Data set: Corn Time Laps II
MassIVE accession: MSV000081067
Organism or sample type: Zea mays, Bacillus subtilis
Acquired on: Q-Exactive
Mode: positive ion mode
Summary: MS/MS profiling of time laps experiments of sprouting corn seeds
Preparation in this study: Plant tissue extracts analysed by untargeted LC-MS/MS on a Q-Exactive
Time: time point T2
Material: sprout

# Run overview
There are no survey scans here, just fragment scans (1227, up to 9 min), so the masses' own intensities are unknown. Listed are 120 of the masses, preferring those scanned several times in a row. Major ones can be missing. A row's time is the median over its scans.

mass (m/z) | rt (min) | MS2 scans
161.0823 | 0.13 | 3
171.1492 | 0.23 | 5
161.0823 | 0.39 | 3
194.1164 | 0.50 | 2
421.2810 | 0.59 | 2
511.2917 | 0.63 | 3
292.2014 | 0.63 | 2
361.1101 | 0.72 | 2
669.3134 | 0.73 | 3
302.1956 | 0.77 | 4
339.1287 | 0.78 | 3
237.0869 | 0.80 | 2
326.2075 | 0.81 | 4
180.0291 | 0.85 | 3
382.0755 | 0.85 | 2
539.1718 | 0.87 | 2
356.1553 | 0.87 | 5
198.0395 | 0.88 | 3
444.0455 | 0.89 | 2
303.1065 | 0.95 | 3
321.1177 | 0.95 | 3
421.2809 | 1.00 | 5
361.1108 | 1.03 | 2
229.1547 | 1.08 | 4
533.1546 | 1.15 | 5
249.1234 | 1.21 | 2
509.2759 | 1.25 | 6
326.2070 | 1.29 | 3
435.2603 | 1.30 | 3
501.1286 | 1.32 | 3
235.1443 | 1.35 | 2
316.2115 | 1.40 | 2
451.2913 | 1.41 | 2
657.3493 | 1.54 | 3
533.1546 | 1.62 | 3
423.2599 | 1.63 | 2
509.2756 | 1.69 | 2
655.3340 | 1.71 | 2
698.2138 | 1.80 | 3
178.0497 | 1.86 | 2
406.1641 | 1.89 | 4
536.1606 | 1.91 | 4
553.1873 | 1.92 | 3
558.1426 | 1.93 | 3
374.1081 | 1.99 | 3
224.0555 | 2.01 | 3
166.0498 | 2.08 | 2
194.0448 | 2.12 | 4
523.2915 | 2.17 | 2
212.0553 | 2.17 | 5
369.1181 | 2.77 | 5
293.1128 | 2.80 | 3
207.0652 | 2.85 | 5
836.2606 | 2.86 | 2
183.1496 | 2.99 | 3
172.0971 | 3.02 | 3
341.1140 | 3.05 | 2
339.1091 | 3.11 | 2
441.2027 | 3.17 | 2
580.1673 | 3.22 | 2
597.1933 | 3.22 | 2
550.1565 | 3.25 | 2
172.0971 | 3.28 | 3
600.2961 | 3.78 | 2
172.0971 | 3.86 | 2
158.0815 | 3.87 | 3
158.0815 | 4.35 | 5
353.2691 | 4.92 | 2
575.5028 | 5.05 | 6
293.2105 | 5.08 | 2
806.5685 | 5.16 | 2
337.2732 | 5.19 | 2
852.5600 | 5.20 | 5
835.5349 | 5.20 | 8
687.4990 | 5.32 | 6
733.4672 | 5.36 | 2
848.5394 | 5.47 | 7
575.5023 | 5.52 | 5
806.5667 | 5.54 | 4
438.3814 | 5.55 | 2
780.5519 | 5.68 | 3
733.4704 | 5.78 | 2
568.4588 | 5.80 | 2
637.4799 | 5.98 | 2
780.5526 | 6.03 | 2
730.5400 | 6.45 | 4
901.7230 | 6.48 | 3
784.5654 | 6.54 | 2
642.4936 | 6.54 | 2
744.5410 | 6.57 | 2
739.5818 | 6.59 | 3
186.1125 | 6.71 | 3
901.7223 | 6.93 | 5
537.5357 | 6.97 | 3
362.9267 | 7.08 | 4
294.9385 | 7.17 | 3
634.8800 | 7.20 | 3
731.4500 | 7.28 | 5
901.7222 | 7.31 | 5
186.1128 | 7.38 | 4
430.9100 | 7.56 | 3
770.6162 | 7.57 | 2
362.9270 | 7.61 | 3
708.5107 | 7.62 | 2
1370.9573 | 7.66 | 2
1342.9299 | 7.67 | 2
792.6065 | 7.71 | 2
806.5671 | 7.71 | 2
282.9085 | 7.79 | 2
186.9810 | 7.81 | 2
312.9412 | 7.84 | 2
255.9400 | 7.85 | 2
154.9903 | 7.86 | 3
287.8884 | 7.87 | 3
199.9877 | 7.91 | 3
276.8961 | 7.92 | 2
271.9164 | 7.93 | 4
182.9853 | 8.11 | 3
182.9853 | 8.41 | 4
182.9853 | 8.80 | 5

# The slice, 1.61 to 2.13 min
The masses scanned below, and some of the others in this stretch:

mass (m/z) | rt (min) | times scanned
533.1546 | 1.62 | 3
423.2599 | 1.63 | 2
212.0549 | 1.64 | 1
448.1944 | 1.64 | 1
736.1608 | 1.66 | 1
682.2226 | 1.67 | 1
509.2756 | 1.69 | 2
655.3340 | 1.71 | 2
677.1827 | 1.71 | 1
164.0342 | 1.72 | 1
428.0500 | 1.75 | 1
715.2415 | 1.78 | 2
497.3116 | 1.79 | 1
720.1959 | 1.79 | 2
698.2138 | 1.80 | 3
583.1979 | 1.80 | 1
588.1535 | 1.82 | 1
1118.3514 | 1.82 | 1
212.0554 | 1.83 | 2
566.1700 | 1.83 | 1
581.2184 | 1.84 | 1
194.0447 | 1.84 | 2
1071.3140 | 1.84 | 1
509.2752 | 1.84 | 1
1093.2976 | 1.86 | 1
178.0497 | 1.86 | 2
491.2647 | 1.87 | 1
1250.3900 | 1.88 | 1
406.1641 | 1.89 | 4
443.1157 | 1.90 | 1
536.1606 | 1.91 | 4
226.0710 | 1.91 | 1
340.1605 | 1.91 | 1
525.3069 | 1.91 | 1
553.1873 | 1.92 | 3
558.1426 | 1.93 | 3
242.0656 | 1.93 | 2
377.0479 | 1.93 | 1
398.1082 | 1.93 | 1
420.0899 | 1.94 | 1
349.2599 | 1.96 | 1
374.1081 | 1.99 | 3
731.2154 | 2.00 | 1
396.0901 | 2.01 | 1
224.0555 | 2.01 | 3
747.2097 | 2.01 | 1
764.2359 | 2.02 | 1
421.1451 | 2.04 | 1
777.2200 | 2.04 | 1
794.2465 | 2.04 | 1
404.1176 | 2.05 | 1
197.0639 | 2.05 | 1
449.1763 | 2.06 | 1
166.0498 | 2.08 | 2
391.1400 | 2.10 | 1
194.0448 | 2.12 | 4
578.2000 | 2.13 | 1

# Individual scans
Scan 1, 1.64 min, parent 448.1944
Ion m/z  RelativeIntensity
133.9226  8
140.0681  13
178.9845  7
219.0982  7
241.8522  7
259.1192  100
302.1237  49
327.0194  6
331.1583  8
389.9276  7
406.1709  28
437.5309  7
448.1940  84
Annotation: [M+H]+ of C19H25N7O6; best candidate, uncertain: NC1=NC2NCC(CNc3ccc(C(=O)NC(CCC(=O)O)C(=O)O)cc3)NC2C(=O)N1. (p = 0.52). Likely class: Carboxylic acids and derivatives. A better scan would help confirm this.
Assigned peaks:
- m/z 448.1940 C19H26N7O6+ precursor
- m/z 406.1709 C18H24N5O6+ (CH2N2 lost)
- m/z 302.1237 C14H16N5O3+ (C5H10N2O3 lost)
- m/z 259.1192 C13H15N4O2+ (C6H11N3O4 lost)
Chance of each structure for C19H25N7O6 [M+H]+:
- NC1=NC2NCC(CNc3ccc(C(=O)NC(CCC(=O)O)C(=O)O)cc3)NC2C(=O)N1 (52%)
- something else (48%)

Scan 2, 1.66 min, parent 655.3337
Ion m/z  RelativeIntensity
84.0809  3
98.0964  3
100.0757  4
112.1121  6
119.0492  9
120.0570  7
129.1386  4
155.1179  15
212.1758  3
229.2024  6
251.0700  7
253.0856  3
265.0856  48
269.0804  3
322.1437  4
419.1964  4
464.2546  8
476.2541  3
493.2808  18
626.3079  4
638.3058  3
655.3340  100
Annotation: Ion C34H47N4O9+, likely [M+H]+ of C34H46N4O9; structure open. (p = 0.89).
Assigned peaks:
- m/z 655.3340 C34H47N4O9+ precursor
- m/z 638.3058 C34H44N3O9+ (NH3 lost)
- m/z 626.3079 C33H44N3O9+ (CH3N lost)
- m/z 493.2808 C28H37N4O4+ (C6H10O5 lost)
- m/z 476.2541 C28H34N3O4+ (C6H13NO5 lost)
- m/z 464.2546 C27H34N3O4+ (C7H13NO5 lost)
- m/z 419.1964 C25H27N2O4+
- m/z 322.1437 C20H20NO3+
- m/z 269.0804 C16H13O4+
- m/z 265.0856 C17H13O3+
- m/z 253.0856 C16H13O3+
- m/z 251.0700 C16H11O3+
- m/z 229.2024 C11H25N4O+
- m/z 212.1758 C11H22N3O+
- m/z 155.1179 C8H15N2O+
- m/z 129.1386 C7H17N2+
- m/z 120.0570 C8H8O+•
- m/z 119.0492 C8H7O+
- m/z 112.1121 C7H14N+
- m/z 100.0757 C5H10NO+
- m/z 98.0964 C6H12N+
- m/z 84.0809 C5H10N+

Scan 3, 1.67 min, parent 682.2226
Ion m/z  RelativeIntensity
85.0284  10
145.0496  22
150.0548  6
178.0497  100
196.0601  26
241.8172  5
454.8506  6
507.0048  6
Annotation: Ranked ion formulas (unconfirmed): C45H32NO6+, score 0.12. Low-mass fragments fit 145.0496 C6H9O4+, 85.0284 C4H5O2+.

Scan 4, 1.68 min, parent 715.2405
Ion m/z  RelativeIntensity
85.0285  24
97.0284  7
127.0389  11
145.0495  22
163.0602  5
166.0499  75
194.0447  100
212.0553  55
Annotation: [M+NH4]+ of C27H39NO20; a weak lead is HMBOA dihexose, COc1ccc2c(c1)OC(OC1OC(CO)C(O)C(OC3OC(CO)C(OC4OC(CO)C(O)C(O)C4O)C(O)C3O)C1O)C(=O)N2O or something close to it. (p = 0.52). Likely class: Benzoxazines.
Assigned peaks:
- m/z 212.0553 C9H10NO5+
- m/z 194.0447 C9H8NO4+
- m/z 166.0499 C8H8NO3+
- m/z 163.0602 C6H11O5+
- m/z 145.0495 C6H9O4+
- m/z 127.0389 C6H7O3+
- m/z 97.0284 C5H5O2+
- m/z 85.0285 C4H5O2+
Chance of each structure for C27H39NO20 [M+NH4]+:
- HMBOA dihexose, COc1ccc2c(c1)OC(OC1OC(CO)C(O)C(OC3OC(CO)C(OC4OC(CO)C(O)C(O)C4O)C(O)C3O)C1O)C(=O)N2O (23%)
- something else (77%)

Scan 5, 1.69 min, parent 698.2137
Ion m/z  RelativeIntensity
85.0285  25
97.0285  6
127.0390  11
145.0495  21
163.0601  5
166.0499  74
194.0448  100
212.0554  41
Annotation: Appears at about the same time as scan 4, and together they fit one molecule, C27H39NO20, as [M+NH4]+ there and [M+H]+ here. That would make the ion C27H40NO20+.
Assigned peaks:
- m/z 212.0554 C9H10NO5+
- m/z 194.0448 C9H8NO4+
- m/z 166.0499 C8H8NO3+
- m/z 163.0601 C6H11O5+
- m/z 145.0495 C6H9O4+
- m/z 127.0390 C6H7O3+
- m/z 97.0285 C5H5O2+
- m/z 85.0285 C4H5O2+

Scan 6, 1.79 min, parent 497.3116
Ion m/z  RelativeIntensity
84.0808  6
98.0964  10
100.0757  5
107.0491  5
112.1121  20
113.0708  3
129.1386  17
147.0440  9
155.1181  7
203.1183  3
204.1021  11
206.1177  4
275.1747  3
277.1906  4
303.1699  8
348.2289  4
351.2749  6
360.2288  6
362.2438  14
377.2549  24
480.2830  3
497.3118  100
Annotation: Ion C28H41N4O4+, likely [M+H]+ of C28H40N4O4; structure open. (p = 0.91).
Assigned peaks:
- m/z 497.3118 C28H41N4O4+ precursor
- m/z 377.2549 C20H33N4O3+ (C8H8O lost)
- m/z 362.2438 C20H32N3O3+ (C8H9NO lost)
- m/z 360.2288 C20H30N3O3+ (C8H11NO lost)
- m/z 351.2749 C19H35N4O2+ (C9H6O2 lost)
- m/z 348.2289 C19H30N3O3+ (C9H11NO lost)
- m/z 303.1699 C17H23N2O3+ (C11H18N2O lost)
- m/z 277.1906 C16H25N2O2+
- m/z 275.1747 C16H23N2O2+
- m/z 206.1177 C12H16NO2+
- m/z 204.1021 C12H14NO2+
- m/z 203.1183 C12H15N2O+
- m/z 155.1181 C8H15N2O+
- m/z 147.0440 C9H7O2+
- m/z 129.1386 C7H17N2+
- m/z 113.0708 C5H9N2O+
- m/z 112.1121 C7H14N+
- m/z 107.0491 C7H7O+
- m/z 100.0757 C5H10NO+
- m/z 98.0964 C6H12N+
- m/z 84.0808 C5H10N+
Chance of each structure for C28H40N4O4 [M+H]+:
- O=C1CC(c2ccc(O)cc2)NCCCNCCCCN(C(=O)CCc2ccc(O)cc2)CCCN1 (in silico) (20%)
- something else (80%)

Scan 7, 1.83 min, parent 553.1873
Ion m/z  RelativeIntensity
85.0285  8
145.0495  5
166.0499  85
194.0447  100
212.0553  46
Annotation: [M+NH4]+ of C21H29NO15; a weak lead is DIBOA dihexose, COc1ccc2c(c1)OC(OC1OC(CO)C(O)C(OC3OC(CO)C(O)C(O)C3O)C1O)C(=O)N2O or something close to it. (p = 0.53).
Assigned peaks:
- m/z 212.0553 C9H10NO5+
- m/z 194.0447 C9H8NO4+
- m/z 166.0499 C8H8NO3+
- m/z 145.0495 C6H9O4+
- m/z 85.0285 C4H5O2+
Chance of each structure for C21H29NO15 [M+NH4]+:
- DIBOA dihexose, COc1ccc2c(c1)OC(OC1OC(CO)C(O)C(OC3OC(CO)C(O)C(O)C3O)C1O)C(=O)N2O (26%)
- COc1ccc2c(c1)OC(OC1OC(CO)C(O)C(O)C1O)C(=O)N2OC1OC(CO)C(O)C(O)C1O (13%)
- COc1ccc2c(c1)OC(OC1OC(COC3OC(CO)C(O)C(O)C3O)C(O)C(O)C1O)C(=O)N2O (in silico) (5%)
- COc1ccc2c(c1)OC(OC1OC(CO)C(OC3OC(CO)C(O)C(O)C3O)C(O)C1O)C(=O)N2O (in silico) (3%)
- DIMBOA + O-Hex-Hex, COc1ccc2c(c1)OC(OC1OC(CO)C(O)C(O)C1OC1OC(CO)C(O)C(O)C1O)C(=O)N2O (in silico) (3%)
- something else (50%)

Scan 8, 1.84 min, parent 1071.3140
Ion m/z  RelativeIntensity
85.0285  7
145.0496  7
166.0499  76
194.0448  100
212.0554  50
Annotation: Ion C42H59N2O30+, likely [2M+H]+ of C21H29NO15; structure open. (p = 0.92). Likely class: Benzoxazines. Another ion of the same compound would help confirm this.
Assigned peaks:
- m/z 212.0554 C9H10NO5+
- m/z 194.0448 C9H8NO4+
- m/z 166.0499 C8H8NO3+
- m/z 145.0496 C6H9O4+
- m/z 85.0285 C4H5O2+

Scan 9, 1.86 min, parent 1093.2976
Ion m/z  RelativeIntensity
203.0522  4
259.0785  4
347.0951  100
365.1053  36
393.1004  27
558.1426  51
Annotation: Comes out with scan 7, and together they fit one molecule, C21H29NO15, as [M+NH4]+ there and [2M+Na]+ here. The ion is then C42H58N2NaO30+.
Assigned peaks:
- m/z 347.0951 C12H20NaO10+
- m/z 259.0785 C9H16NaO7+
- m/z 203.0522 C6H12NaO6+

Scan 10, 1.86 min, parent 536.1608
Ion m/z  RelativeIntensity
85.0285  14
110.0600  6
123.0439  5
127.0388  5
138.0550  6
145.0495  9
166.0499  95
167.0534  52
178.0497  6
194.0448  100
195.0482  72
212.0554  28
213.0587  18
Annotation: Elutes with scan 7, and the two masses fit one molecule, C21H29NO15, as [M+NH4]+ there and [M+H]+ here. So this ion is probably C21H30NO15+.
Assigned peaks:
- m/z 212.0554 C9H10NO5+
- m/z 194.0448 C9H8NO4+
- m/z 178.0497 C9H8NO3+
- m/z 166.0499 C8H8NO3+
- m/z 145.0495 C6H9O4+
- m/z 138.0550 C7H8NO2+
- m/z 127.0388 C6H7O3+
- m/z 123.0439 C7H7O2+
- m/z 110.0600 C6H8NO+
- m/z 85.0285 C4H5O2+
Chance of each structure for C21H29NO15 [M+H]+:
- DIBOA dihexose, COc1ccc2c(c1)OC(OC1OC(CO)C(O)C(OC3OC(CO)C(O)C(O)C3O)C1O)C(=O)N2O (14%)
- COc1ccc2c(c1)OC(OC1OC(CO)C(OC3OC(CO)C(O)C(O)C3O)C(O)C1O)C(=O)N2O (in silico) (4%)
- something else (82%)

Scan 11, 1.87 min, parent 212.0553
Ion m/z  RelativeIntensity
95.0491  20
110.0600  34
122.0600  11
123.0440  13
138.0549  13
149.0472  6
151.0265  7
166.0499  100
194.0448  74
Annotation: Composition C9H10NO5+; not identified further. (p = 1.00). Likely class: Benzoxazines.
Assigned peaks:
- m/z 194.0448 C9H8NO4+ (H2O lost)
- m/z 166.0499 C8H8NO3+ (CH2O2 lost)
- m/z 138.0549 C7H8NO2+ (C2H2O3 lost)
- m/z 123.0440 C7H7O2+ (C2H3NO3 lost)
- m/z 122.0600 C7H8NO+ (C2H2O4 lost)
- m/z 110.0600 C6H8NO+ (C3H2O4 lost)
- m/z 95.0491 C6H7O+ (C3H3NO4 lost)

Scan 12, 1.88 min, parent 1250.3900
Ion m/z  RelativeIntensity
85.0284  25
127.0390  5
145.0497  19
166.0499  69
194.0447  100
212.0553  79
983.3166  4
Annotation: Low-mass fragments fit 145.0497 C6H9O4+, 127.0390 C6H7O3+, 85.0284 C4H5O2+.

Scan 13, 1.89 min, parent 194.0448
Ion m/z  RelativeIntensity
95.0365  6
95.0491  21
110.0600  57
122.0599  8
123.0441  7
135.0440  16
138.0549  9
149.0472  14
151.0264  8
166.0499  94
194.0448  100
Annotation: Composition C9H8NO4+; not identified further. May be an in-source fragment. (p = 1.00).
Assigned peaks:
- m/z 194.0448 C9H8NO4+ precursor
- m/z 166.0499 C8H8NO3+ (CO lost)
- m/z 149.0472 C8H7NO2+•
- m/z 138.0549 C7H8NO2+ (C2O2 lost)
- m/z 135.0440 C8H7O2+ (CHNO2 lost)
- m/z 123.0441 C7H7O2+ (C2HNO2 lost)
- m/z 122.0599 C7H8NO+ (C2O3 lost)
- m/z 110.0600 C6H8NO+ (C3O3 lost)
- m/z 95.0491 C6H7O+ (C3HNO3 lost)

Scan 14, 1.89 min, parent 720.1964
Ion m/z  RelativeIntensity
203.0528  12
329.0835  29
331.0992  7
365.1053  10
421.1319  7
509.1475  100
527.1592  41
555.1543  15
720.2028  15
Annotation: This mass peaks at the same time as that of scan 4, and together they fit one molecule, C27H39NO20, as [M+NH4]+ there and [M+Na]+ here. So this ion is probably C27H39NNaO20+.
Assigned peaks:
- m/z 720.2028 C27H39NNaO20+ precursor
- m/z 509.1475 C18H30NaO15+
- m/z 421.1319 C15H26NaO12+
- m/z 365.1053 C12H22NaO11+
- m/z 331.0992 C12H20NaO9+
- m/z 203.0528 C6H12NaO6+

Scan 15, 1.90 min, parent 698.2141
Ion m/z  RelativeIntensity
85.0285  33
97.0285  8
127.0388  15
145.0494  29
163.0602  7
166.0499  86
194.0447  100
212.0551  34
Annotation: This mass peaks at the same time as that of scan 4, and together they fit one molecule, C27H39NO20, as [M+NH4]+ there and [M+H]+ here. That would make the ion C27H40NO20+.
Assigned peaks:
- m/z 212.0551 C9H10NO5+
- m/z 194.0447 C9H8NO4+
- m/z 166.0499 C8H8NO3+
- m/z 163.0602 C6H11O5+
- m/z 145.0494 C6H9O4+
- m/z 127.0388 C6H7O3+
- m/z 97.0285 C5H5O2+
- m/z 85.0285 C4H5O2+

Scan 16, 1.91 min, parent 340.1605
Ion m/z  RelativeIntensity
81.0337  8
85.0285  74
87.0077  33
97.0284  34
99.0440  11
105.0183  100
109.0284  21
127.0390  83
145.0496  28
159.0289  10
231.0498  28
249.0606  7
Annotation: Ion C13H26NO9+, likely [M+NH4]+ of C13H22O9; structure open. (p = 0.99).
Assigned peaks:
- m/z 159.0289 C6H7O5+
- m/z 145.0496 C6H9O4+ (C7H17NO5 lost)
- m/z 127.0390 C6H7O3+
- m/z 109.0284 C6H5O2+
- m/z 105.0183 C3H5O4+
- m/z 99.0440 C5H7O2+
- m/z 97.0284 C5H5O2+
- m/z 87.0077 C3H3O3+
- m/z 85.0285 C4H5O2+
- m/z 81.0337 C5H5O+
Chance of each structure for C13H22O9 [M+NH4]+:
- CCCCOC1OC(COC(=O)CC(=O)O)C(O)C(O)C1O (in silico) (11%)
- CC(C)COC1OC(COC(=O)CC(=O)O)C(O)C(O)C1O (in silico) (3%)
- something else (86%)

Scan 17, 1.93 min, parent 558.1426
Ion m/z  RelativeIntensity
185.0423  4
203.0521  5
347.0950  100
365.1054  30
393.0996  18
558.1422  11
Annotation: Elutes with scan 7, and together they fit one molecule, C21H29NO15, as [M+NH4]+ there and [M+Na]+ here. So this ion is probably C21H29NNaO15+.
Assigned peaks:
- m/z 558.1422 C21H29NNaO15+ precursor
- m/z 393.0996 C13H22NaO12+ (C8H7NO3 lost)
- m/z 365.1054 C12H22NaO11+ (C9H7NO4 lost)
- m/z 347.0950 C12H20NaO10+
- m/z 203.0521 C6H12NaO6+
- m/z 185.0423 C6H10NaO5+
Chance of each structure for C21H29NO15 [M+Na]+:
- COc1ccc2c(c1)OC(OC1OC(COC3OC(CO)C(O)C(O)C3O)C(O)C(O)C1O)C(=O)N2O (in silico) (7%)
- COc1ccc2c(c1)OC(OC1OC(CO)C(OC3OC(CO)C(O)C(O)C3O)C(O)C1O)C(=O)N2O (in silico) (5%)
- something else (88%)

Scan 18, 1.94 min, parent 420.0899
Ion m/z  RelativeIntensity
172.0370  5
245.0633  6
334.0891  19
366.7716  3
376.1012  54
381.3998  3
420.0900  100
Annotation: Ion C17H19NNaO10+, likely [M+Na]+ of C17H19NO10; structure open. (p = 0.90).
Assigned peaks:
- m/z 420.0900 C17H19NNaO10+ precursor
- m/z 376.1012 C16H19NNaO8+ (CO2 lost)
- m/z 334.0891 C14H17NNaO7+ (C3H2O3 lost)
- m/z 245.0633 C8H14NaO7+ (C9H5NO3 lost)
- m/z 172.0370 C8H7NNaO2+
Chance of each structure for C17H19NO10 [M+Na]+:
- O=C(O)CC(=O)OCC1OC(OC2C(O)=Nc3ccccc32)C(O)C(O)C1O (in silico) (13%)
- O=C(O)CC(=O)OCC1OC(Oc2cc3cc[nH]c3cc2O)C(O)C(O)C1O (3%)
- something else (84%)

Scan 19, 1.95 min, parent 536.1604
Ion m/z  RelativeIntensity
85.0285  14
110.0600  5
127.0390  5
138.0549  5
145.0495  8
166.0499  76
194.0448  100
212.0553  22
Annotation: Elutes with scan 7, and together they fit one molecule, C21H29NO15, as [M+NH4]+ there and [M+H]+ here. So this ion is probably C21H30NO15+.
Assigned peaks:
- m/z 212.0553 C9H10NO5+
- m/z 194.0448 C9H8NO4+
- m/z 166.0499 C8H8NO3+
- m/z 145.0495 C6H9O4+
- m/z 138.0549 C7H8NO2+
- m/z 127.0390 C6H7O3+
- m/z 110.0600 C6H8NO+
- m/z 85.0285 C4H5O2+

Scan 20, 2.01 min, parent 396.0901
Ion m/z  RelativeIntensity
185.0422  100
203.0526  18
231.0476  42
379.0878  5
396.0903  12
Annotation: Likely DIMBOA + O-Hex, COc1ccc2c(c1)OC(OC1OC(CO)C(O)C(O)C1O)C(=O)N2O or a close isomer (C15H19NO10, [M+Na]+). (p = 0.86).
Assigned peaks:
- m/z 396.0903 C15H19NNaO10+ precursor
- m/z 231.0476 C7H12NaO7+ (C8H7NO3 lost)
- m/z 203.0526 C6H12NaO6+ (C9H7NO4 lost)
- m/z 185.0422 C6H10NaO5+

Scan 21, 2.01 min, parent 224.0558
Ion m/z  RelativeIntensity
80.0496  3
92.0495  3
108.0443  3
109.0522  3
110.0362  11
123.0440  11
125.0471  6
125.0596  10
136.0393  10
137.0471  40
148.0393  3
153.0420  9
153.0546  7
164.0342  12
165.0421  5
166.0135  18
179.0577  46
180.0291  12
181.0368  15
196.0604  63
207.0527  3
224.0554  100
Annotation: Composition C10H10NO5+; not identified further. (p = 1.00).
Assigned peaks:
- m/z 224.0554 C10H10NO5+ precursor
- m/z 196.0604 C9H10NO4+ (CO lost)
- m/z 181.0368 C8H7NO4+•
- m/z 180.0291 C8H6NO4+ (C2H4O lost)
- m/z 179.0577 C9H9NO3+•
- m/z 166.0135 C7H4NO4+ (C3H6O lost)
- m/z 164.0342 C8H6NO3+ (C2H4O2 lost)
- m/z 153.0546 C8H9O3+ (C2HNO2 lost)
- m/z 153.0420 C7H7NO3+•
- m/z 148.0393 C8H6NO2+ (C2H4O3 lost)
- m/z 137.0471 C7H7NO2+•
- m/z 136.0393 C7H6NO2+ (C3H4O3 lost)
- m/z 125.0596 C7H9O2+ (C3HNO3 lost)
- m/z 123.0440 C7H7O2+ (C3H3NO3 lost)
- m/z 110.0362 C6H6O2+•
- m/z 108.0443 C6H6NO+ (C4H4O4 lost)
- m/z 92.0495 C6H6N+ (C4H4O5 lost)
- m/z 80.0496 C5H6N+ (C5H4O5 lost)

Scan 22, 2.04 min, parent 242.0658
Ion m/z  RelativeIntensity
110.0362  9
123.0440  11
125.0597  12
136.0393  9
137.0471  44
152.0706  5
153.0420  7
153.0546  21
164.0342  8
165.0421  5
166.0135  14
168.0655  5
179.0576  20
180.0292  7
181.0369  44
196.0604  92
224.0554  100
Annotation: Composition C10H12NO6+; not identified further. (p = 1.00).
Assigned peaks:
- m/z 224.0554 C10H10NO5+ (H2O lost)
- m/z 196.0604 C9H10NO4+ (CH2O2 lost)
- m/z 181.0369 C8H7NO4+•
- m/z 180.0292 C8H6NO4+ (C2H6O2 lost)
- m/z 179.0576 C9H9NO3+•
- m/z 168.0655 C8H10NO3+ (C2H2O3 lost)
- m/z 166.0135 C7H4NO4+ (C3H8O2 lost)
- m/z 164.0342 C8H6NO3+ (C2H6O3 lost)
- m/z 153.0546 C8H9O3+ (C2H3NO3 lost)
- m/z 152.0706 C8H10NO2+ (C2H2O4 lost)
- m/z 137.0471 C7H7NO2+•
- m/z 136.0393 C7H6NO2+ (C3H6O4 lost)
- m/z 125.0597 C7H9O2+ (C3H3NO4 lost)
- m/z 123.0440 C7H7O2+ (C3H5NO4 lost)

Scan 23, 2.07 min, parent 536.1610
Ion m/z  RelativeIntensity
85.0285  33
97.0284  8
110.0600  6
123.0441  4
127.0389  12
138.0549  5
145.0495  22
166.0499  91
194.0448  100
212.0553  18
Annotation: This mass peaks at the same time as that of scan 7, and together they fit one molecule, C21H29NO15, as [M+NH4]+ there and [M+H]+ here. That would make the ion C21H30NO15+.
Assigned peaks:
- m/z 212.0553 C9H10NO5+
- m/z 194.0448 C9H8NO4+
- m/z 166.0499 C8H8NO3+
- m/z 145.0495 C6H9O4+
- m/z 138.0549 C7H8NO2+
- m/z 127.0389 C6H7O3+
- m/z 123.0441 C7H7O2+
- m/z 110.0600 C6H8NO+
- m/z 97.0284 C5H5O2+
- m/z 85.0285 C4H5O2+

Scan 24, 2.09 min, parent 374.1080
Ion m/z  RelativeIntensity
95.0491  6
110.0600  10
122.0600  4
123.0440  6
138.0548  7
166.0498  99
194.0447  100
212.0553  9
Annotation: Appears at about the same time as scan 20, and together they fit one molecule, C15H19NO10, as [M+Na]+ there and [M+H]+ here. Formula C15H19NO10, ion [M+H]+. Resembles DIMBOA + O-Hex (COc1ccc2c(c1)OC(OC1OC(CO)C(O)C(O)C1O)C(=O)N2O) but not peak for peak; possibly an isomer.
Assigned peaks:
- m/z 212.0553 C9H10NO5+ (C6H10O5 lost)
- m/z 194.0447 C9H8NO4+ (C6H12O6 lost)
- m/z 166.0498 C8H8NO3+
- m/z 138.0548 C7H8NO2+
- m/z 122.0600 C7H8NO+
- m/z 110.0600 C6H8NO+
- m/z 95.0491 C6H7O+

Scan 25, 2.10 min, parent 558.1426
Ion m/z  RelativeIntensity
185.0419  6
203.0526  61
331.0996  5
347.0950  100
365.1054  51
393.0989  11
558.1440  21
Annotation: This mass peaks at the same time as that of scan 7, and together they fit one molecule, C21H29NO15, as [M+NH4]+ there and [M+Na]+ here. So this ion is probably C21H29NNaO15+.
Assigned peaks:
- m/z 558.1440 C21H29NNaO15+ precursor
- m/z 393.0989 C13H22NaO12+ (C8H7NO3 lost)
- m/z 365.1054 C12H22NaO11+ (C9H7NO4 lost)
- m/z 347.0950 C12H20NaO10+
- m/z 331.0996 C12H20NaO9+
- m/z 203.0526 C6H12NaO6+
- m/z 185.0419 C6H10NaO5+
Chance of each structure for C21H29NO15 [M+Na]+:
- COc1ccc2c(c1)OC(OC1OC(COC3OC(CO)C(O)C(O)C3O)C(O)C(O)C1O)C(=O)N2O (in silico) (7%)
- COc1ccc2c(c1)OC(OC1OC(CO)C(OC3OC(CO)C(O)C(O)C3O)C(O)C1O)C(=O)N2O (in silico) (5%)
- something else (88%)

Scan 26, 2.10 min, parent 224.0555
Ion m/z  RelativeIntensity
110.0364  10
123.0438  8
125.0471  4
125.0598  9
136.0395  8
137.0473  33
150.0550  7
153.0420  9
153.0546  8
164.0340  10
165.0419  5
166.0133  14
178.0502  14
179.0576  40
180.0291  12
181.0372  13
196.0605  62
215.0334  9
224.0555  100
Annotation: Composition C10H10NO5+; not identified further. (p = 1.00).
Assigned peaks:
- m/z 224.0555 C10H10NO5+ precursor
- m/z 196.0605 C9H10NO4+ (CO lost)
- m/z 181.0372 C8H7NO4+•
- m/z 180.0291 C8H6NO4+ (C2H4O lost)
- m/z 179.0576 C9H9NO3+•
- m/z 178.0502 C9H8NO3+ (CH2O2 lost)
- m/z 166.0133 C7H4NO4+ (C3H6O lost)
- m/z 164.0340 C8H6NO3+ (C2H4O2 lost)
- m/z 153.0546 C8H9O3+ (C2HNO2 lost)
- m/z 153.0420 C7H7NO3+•
- m/z 150.0550 C8H8NO2+ (C2H2O3 lost)
- m/z 137.0473 C7H7NO2+•
- m/z 136.0395 C7H6NO2+ (C3H4O3 lost)
- m/z 125.0598 C7H9O2+ (C3HNO3 lost)
- m/z 123.0438 C7H7O2+ (C3H3NO3 lost)
- m/z 110.0364 C6H6O2+•

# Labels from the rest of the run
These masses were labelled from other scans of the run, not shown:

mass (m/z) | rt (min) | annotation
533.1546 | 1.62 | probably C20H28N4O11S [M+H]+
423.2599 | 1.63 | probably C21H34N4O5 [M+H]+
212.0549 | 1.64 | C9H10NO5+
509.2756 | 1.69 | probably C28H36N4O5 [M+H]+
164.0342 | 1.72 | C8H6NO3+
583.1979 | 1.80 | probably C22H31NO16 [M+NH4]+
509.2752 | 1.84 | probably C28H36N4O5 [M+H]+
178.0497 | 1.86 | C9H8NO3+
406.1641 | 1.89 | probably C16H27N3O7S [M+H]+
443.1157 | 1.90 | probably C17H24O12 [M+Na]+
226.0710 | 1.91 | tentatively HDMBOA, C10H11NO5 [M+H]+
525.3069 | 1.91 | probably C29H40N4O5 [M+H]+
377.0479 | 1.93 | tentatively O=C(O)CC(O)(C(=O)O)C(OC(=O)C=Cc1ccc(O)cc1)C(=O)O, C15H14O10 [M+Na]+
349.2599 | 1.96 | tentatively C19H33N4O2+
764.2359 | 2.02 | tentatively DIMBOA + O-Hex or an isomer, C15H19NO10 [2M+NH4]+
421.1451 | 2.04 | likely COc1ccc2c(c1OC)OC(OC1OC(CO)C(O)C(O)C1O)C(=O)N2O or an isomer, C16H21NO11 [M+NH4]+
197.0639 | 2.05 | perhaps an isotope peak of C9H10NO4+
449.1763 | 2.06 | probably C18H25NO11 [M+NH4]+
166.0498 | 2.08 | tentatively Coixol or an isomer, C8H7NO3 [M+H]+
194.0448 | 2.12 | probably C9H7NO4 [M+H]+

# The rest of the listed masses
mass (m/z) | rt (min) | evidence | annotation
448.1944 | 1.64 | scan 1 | tentatively NC1=NC2NCC(CNc3ccc(C(=O)NC(CCC(=O)O)C(=O)O)cc3)NC2C(=O)N1, C19H25N7O6 [M+H]+
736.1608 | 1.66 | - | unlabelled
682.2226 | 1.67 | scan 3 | unlabelled
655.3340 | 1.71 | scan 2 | probably C34H46N4O9 [M+H]+
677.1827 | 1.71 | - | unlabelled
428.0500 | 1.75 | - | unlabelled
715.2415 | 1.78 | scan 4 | tentatively HMBOA dihexose or an isomer, C27H39NO20 [M+NH4]+
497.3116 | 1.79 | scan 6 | probably C28H40N4O4 [M+H]+
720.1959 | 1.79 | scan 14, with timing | probably [M+Na]+ of the molecule that gives 715.2415 (tentatively HMBOA dihexose or an isomer)
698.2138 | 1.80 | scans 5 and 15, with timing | probably [M+H]+ of the molecule that gives 715.2415 (tentatively HMBOA dihexose or an isomer)
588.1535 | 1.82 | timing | probably [M+Na]+ of the molecule that gives 583.1979 (C22H31NO16)
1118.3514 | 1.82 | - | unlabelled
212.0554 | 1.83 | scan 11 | C9H10NO5+
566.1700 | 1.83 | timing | probably [M+H]+ of the molecule that gives 583.1979 (C22H31NO16)
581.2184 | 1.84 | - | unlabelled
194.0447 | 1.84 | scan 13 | C9H8NO4+
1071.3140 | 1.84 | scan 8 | probably C21H29NO15 [2M+H]+
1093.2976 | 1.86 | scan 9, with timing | probably [2M+Na]+ of the molecule that gives 553.1873 (tentatively DIBOA dihexose or an isomer)
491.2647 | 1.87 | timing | probably [M+H-H2O]+ of the molecule that gives 509.2752 (C28H36N4O5)
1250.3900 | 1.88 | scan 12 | unlabelled
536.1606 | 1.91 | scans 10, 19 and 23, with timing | probably [M+H]+ of the molecule that gives 553.1873 (tentatively DIBOA dihexose or an isomer)
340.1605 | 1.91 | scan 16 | probably C13H22O9 [M+NH4]+
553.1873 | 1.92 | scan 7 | tentatively DIBOA dihexose or an isomer, C21H29NO15 [M+NH4]+
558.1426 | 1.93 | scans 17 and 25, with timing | probably [M+Na]+ of the molecule that gives 553.1873 (tentatively DIBOA dihexose or an isomer)
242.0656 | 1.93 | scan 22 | C10H12NO6+
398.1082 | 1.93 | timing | probably [M+H]+ of the molecule that gives 420.0899 (C17H19NO10)
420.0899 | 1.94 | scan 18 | probably C17H19NO10 [M+Na]+
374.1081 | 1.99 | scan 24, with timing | probably [M+H]+ of the molecule that gives 396.0901 (likely DIMBOA + O-Hex or an isomer)
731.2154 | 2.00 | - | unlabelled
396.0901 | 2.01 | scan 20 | likely DIMBOA + O-Hex or an isomer, C15H19NO10 [M+Na]+
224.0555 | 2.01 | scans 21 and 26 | C10H10NO5+
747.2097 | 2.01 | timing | probably [2M+H]+ of the molecule that gives 764.2359 (tentatively DIMBOA + O-Hex or an isomer)
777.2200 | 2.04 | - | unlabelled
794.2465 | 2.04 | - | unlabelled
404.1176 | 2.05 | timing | probably [M+H]+ of the molecule that gives 421.1451 (C16H21NO11)
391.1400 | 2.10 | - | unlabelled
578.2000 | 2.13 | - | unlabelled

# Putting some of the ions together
- At 1.78 min, 3 masses probably come from one molecule, tentatively HMBOA dihexose or an isomer (C27H39NO20): 715.2415 [M+NH4]+, 698.2138 [M+H]+ and 720.1959 [M+Na]+.
- At 1.80 min, 3 masses probably come from one molecule, C22H31NO16: 583.1979 [M+NH4]+, 566.1700 [M+H]+ and 588.1535 [M+Na]+.
- At 1.84 min, 2 masses probably come from one molecule, C28H36N4O5: 509.2752 [M+H]+ and 491.2647 [M+H-H2O]+.
- At 1.92 min, 4 masses probably come from one molecule, tentatively DIBOA dihexose or an isomer (C21H29NO15): 553.1873 [M+NH4]+, 536.1606 [M+H]+, 558.1426 [M+Na]+ and 1093.2976 [2M+Na]+.
- At 1.94 min, 2 masses probably come from one molecule, C17H19NO10: 420.0899 [M+Na]+ and 398.1082 [M+H]+.
- At 2.01 min, 2 masses probably come from one molecule, likely DIMBOA + O-Hex or an isomer (C15H19NO10): 396.0901 [M+Na]+ and 374.1081 [M+H]+.
- At 2.02 min, 2 masses probably come from one molecule, tentatively DIMBOA + O-Hex or an isomer (C15H19NO10): 764.2359 [2M+NH4]+ and 747.2097 [2M+H]+.
- At 2.04 min, 2 masses probably come from one molecule, likely COc1ccc2c(c1OC)OC(OC1OC(CO)C(O)C(O)C1O)C(=O)N2O or an isomer (C16H21NO11): 421.1451 [M+NH4]+ and 404.1176 [M+H]+.